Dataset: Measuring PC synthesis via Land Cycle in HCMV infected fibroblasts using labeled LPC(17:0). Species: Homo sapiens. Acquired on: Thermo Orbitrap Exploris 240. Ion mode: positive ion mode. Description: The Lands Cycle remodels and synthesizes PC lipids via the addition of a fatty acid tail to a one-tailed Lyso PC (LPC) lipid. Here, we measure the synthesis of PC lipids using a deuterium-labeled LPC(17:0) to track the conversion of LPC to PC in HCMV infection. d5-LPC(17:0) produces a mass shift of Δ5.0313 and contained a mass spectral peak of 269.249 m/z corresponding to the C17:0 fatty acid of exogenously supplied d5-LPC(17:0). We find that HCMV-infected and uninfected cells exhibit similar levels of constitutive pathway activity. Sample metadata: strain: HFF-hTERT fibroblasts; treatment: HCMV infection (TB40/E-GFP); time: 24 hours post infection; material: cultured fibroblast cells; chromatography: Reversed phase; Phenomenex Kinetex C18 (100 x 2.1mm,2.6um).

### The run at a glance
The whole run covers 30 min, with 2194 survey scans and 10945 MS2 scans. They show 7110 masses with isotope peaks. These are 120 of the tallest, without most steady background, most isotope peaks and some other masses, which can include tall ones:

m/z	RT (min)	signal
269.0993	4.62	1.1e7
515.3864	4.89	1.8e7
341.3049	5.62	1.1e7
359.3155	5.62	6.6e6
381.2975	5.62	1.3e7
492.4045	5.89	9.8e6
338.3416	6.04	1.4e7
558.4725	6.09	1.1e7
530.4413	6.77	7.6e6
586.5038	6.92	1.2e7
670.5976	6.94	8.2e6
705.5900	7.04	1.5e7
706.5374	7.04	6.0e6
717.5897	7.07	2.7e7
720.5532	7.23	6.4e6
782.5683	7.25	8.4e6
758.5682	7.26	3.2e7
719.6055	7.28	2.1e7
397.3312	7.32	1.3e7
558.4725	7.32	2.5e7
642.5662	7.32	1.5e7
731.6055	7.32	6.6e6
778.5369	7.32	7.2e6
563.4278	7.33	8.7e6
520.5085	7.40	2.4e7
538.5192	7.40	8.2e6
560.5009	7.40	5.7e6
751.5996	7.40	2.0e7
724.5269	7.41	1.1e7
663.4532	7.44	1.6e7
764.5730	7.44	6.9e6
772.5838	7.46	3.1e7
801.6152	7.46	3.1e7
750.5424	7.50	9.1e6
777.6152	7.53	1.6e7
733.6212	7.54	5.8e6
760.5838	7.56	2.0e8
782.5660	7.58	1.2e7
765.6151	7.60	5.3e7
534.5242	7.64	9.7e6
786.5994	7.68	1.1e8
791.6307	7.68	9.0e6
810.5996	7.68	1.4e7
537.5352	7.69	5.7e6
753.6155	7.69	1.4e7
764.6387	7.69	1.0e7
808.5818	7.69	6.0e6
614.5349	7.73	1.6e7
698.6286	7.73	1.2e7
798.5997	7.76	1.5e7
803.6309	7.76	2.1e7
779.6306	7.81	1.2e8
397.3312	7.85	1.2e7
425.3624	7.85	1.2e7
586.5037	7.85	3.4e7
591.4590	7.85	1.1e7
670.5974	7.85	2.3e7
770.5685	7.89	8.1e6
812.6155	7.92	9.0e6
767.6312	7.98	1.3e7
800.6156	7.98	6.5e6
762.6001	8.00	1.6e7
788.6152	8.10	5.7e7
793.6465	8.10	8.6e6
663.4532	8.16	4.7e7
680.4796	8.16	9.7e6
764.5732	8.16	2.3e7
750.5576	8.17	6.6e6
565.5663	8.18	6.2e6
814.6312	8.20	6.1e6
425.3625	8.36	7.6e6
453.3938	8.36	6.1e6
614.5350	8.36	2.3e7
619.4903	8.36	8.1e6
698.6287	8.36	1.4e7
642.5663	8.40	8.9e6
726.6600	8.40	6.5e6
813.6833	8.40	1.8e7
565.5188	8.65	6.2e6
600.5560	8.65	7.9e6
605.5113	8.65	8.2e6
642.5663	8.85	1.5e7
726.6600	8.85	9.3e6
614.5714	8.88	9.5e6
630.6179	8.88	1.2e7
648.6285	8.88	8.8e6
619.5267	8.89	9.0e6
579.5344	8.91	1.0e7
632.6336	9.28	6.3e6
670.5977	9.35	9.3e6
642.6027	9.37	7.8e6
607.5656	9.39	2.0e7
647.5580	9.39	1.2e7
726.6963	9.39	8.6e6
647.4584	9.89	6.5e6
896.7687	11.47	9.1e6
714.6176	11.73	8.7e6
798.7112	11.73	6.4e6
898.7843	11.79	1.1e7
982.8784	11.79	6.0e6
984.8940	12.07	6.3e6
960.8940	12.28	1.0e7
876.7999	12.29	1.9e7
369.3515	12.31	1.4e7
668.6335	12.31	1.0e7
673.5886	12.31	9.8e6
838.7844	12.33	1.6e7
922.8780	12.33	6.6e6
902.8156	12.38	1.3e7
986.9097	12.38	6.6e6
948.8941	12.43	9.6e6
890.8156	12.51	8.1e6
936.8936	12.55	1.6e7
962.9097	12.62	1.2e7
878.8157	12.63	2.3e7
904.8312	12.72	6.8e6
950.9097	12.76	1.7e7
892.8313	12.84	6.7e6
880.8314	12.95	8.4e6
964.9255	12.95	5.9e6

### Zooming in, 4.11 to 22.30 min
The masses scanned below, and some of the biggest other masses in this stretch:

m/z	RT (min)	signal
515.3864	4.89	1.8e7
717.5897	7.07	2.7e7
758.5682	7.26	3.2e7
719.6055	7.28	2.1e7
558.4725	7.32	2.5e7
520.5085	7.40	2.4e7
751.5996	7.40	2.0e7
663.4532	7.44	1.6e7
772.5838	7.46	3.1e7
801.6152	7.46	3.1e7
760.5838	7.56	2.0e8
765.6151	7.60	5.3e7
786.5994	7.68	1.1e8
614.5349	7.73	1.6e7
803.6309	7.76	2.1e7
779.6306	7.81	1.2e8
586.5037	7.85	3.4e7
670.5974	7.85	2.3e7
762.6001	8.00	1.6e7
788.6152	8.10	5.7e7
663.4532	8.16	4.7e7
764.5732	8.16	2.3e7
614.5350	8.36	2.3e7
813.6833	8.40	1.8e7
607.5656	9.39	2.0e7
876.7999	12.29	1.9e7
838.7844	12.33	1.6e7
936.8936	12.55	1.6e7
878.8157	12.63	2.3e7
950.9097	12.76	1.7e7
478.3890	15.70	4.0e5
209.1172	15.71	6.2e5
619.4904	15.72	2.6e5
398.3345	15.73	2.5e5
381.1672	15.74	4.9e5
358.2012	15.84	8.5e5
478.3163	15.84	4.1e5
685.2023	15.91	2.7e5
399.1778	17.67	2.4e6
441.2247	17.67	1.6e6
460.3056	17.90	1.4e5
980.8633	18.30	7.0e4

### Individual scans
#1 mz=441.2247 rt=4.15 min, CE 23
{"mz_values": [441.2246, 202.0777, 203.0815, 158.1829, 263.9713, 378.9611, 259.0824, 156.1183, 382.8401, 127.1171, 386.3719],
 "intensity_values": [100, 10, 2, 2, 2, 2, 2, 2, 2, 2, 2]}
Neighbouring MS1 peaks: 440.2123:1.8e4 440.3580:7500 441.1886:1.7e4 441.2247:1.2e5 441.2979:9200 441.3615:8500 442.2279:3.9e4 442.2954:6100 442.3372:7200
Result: Best ion formula, uncertain: C24H34NaO6+. This ion alone may not settle the call.

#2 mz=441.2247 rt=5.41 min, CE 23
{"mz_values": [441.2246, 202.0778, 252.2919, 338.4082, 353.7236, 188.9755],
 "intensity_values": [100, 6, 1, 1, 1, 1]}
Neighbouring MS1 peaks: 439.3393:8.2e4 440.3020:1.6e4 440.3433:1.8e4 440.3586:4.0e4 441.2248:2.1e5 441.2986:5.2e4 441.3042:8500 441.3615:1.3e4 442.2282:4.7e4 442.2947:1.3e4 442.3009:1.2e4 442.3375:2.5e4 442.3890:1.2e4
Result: Best ion formula, uncertain: C24H34NaO6+. This ion alone may not settle the call. Confidence 0.69.
Peaks: 202.0778 = C16H10+•; 441.2246 = C24H34NaO6+ precursor

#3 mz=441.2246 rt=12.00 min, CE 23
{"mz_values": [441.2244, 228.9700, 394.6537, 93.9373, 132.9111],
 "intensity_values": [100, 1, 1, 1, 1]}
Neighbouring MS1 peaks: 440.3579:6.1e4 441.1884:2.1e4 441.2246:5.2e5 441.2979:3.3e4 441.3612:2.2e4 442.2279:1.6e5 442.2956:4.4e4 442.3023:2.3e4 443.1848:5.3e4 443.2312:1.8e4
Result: Best ion formula, uncertain: C24H34NaO6+. This ion alone may not settle the call.

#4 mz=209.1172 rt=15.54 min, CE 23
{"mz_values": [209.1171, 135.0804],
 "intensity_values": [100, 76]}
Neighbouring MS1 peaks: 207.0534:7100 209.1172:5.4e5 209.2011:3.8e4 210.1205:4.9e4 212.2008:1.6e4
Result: Likely formula C12H16O3 ([M+H]+, ion C12H17O3+). Confidence 0.84.
Peaks: 135.0804 = C9H11O+ (loss of C3H6O2); 209.1171 = C12H17O3+ precursor

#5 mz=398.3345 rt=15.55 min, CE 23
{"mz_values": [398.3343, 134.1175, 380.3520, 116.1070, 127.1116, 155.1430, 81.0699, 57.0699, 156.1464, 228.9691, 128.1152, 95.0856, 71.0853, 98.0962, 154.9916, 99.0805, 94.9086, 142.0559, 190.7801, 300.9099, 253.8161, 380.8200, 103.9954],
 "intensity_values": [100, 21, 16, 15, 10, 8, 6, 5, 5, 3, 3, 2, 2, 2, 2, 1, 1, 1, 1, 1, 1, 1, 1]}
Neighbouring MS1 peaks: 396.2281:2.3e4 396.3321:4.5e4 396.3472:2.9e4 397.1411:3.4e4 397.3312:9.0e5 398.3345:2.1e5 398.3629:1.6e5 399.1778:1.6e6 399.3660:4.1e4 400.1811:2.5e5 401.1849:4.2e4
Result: Ion formula C24H45O4+; adduct and structure open. What was isolated is the M+1 isotope of that ion.

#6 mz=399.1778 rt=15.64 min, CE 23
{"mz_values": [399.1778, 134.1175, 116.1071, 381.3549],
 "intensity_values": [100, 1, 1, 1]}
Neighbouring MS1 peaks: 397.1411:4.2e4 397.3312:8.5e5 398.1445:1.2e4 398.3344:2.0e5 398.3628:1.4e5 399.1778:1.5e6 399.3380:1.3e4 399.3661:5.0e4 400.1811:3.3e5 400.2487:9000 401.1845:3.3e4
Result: Best ion formula, uncertain: C21H28NaO6+. This ion alone may not settle the call.

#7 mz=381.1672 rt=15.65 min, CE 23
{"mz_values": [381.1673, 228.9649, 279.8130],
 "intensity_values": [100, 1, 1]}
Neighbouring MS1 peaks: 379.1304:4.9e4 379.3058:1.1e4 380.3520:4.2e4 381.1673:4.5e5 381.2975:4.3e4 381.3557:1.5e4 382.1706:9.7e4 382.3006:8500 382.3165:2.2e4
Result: Best ion formula, uncertain: C21H26NaO5+. This ion alone may not settle the call.

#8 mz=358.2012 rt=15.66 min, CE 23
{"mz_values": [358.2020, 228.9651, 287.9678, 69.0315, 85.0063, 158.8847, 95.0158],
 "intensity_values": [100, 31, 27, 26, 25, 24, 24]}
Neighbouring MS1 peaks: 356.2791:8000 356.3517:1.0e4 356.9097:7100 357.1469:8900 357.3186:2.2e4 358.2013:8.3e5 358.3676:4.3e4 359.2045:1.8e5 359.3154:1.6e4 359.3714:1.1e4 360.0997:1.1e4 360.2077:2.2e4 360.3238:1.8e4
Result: Ion formula C21H28NO4+; adduct and structure open. A better scan would help confirm this.

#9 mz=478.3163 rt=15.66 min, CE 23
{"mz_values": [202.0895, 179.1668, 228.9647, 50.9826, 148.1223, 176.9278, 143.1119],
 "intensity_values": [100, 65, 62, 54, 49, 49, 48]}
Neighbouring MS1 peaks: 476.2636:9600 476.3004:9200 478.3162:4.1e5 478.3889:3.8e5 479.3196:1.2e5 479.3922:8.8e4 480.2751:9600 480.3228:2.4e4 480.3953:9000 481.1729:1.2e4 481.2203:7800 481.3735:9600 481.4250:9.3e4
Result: Best ion formula, uncertain: C27H44NO6+. A better scan would help confirm this. Much of the strong signal is not assigned to this ion.

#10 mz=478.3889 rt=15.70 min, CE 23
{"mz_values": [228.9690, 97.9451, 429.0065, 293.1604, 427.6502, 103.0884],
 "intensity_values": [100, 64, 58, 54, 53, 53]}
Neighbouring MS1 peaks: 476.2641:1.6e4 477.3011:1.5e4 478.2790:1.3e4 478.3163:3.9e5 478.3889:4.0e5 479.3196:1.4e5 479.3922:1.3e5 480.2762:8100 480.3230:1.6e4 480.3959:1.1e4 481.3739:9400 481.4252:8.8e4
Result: Best ion formula, uncertain: C29H52NO4+. Much of the strong signal is not assigned to this ion.

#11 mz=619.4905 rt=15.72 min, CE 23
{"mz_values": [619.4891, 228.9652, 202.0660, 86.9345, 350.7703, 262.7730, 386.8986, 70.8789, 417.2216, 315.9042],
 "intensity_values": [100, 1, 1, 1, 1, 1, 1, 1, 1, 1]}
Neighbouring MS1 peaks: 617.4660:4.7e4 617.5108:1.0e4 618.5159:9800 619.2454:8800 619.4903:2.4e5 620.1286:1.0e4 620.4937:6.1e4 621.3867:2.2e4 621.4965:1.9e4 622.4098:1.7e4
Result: Ion formula C36H68NaO6+; adduct and structure open. This ion alone may not settle the call.

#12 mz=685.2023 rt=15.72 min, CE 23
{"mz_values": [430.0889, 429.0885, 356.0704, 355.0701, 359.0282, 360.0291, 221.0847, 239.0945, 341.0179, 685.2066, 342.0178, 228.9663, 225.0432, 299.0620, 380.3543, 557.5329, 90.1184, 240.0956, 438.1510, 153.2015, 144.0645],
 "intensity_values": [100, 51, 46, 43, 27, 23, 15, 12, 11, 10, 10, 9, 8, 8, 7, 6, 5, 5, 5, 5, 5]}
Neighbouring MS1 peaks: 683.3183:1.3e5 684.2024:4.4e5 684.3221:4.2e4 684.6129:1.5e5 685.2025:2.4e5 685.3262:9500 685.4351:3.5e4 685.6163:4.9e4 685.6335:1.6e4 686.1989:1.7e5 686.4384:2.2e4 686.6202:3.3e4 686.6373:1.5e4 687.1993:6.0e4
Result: Likely siloxane background ion. Confidence 0.95. The spectrum may be mixed.

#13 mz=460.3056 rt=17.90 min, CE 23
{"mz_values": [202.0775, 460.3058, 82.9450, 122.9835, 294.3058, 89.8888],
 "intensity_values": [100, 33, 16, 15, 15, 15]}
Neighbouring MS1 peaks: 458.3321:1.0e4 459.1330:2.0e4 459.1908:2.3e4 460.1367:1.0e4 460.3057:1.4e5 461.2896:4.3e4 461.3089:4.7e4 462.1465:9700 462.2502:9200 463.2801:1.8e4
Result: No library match. Candidate ion formulas, none certain: C27H42NO5+, score 0.18.

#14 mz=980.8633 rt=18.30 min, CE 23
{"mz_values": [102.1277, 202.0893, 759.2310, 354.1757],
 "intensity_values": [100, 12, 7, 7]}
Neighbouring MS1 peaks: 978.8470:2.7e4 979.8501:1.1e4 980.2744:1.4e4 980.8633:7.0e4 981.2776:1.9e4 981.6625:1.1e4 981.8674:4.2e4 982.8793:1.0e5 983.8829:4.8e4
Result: Ion formula C63H114NO6+; adduct and structure open. Confidence 0.90.

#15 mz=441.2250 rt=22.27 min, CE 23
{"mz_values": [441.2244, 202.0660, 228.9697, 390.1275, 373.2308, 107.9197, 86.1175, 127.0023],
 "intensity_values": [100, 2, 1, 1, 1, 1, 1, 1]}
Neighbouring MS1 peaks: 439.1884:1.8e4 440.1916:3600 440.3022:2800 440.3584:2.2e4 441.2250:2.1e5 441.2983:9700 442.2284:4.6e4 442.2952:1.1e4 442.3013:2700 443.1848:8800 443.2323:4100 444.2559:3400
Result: Best ion formula, uncertain: C24H34NaO6+. A better scan would help confirm this.

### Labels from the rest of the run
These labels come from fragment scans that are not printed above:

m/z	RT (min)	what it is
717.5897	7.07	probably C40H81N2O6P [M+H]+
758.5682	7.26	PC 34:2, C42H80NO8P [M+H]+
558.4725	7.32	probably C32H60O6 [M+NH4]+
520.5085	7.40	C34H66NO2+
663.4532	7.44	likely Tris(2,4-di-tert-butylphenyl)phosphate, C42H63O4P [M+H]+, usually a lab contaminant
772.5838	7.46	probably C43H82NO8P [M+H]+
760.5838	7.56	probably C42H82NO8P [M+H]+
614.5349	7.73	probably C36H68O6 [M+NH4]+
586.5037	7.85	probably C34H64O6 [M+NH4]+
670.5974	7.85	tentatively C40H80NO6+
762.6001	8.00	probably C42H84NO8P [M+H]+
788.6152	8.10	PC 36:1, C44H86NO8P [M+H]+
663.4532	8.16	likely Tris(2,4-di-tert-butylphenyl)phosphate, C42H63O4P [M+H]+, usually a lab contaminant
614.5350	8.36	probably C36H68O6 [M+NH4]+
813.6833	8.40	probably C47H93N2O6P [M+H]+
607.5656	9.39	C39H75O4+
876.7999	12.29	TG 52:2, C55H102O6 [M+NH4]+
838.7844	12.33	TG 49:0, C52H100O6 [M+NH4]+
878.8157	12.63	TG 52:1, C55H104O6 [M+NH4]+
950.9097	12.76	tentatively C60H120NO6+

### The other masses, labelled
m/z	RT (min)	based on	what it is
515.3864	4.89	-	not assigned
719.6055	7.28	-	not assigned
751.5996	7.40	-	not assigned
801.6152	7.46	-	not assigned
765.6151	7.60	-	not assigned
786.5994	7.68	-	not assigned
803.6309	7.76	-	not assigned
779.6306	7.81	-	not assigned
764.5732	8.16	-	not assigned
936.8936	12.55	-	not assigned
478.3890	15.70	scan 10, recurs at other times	tentatively C29H52NO4+ (the spectrum may be mixed) (perhaps background, or a peak's tail)
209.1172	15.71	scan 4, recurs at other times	probably C12H16O3 [M+H]+ (perhaps background, or a peak's tail)
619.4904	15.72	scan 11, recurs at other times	probably C36H68NaO6+ (perhaps background, or a peak's tail)
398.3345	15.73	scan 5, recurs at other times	perhaps an isotope peak of C24H45O4+ (perhaps background, or a peak's tail)
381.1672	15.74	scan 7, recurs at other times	tentatively C21H26NaO5+ (perhaps background, or a peak's tail)
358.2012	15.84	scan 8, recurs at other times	probably C21H28NO4+ (perhaps background, or a peak's tail)
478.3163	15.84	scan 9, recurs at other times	tentatively C27H44NO6+ (the spectrum may be mixed) (perhaps background, or a peak's tail)
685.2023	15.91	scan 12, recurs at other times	probably a siloxane background ion (perhaps background, or a peak's tail)
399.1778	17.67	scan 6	tentatively C21H28NaO6+
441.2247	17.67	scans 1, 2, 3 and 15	tentatively C24H34NaO6+
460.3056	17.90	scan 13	not assigned
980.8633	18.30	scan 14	C63H114NO6+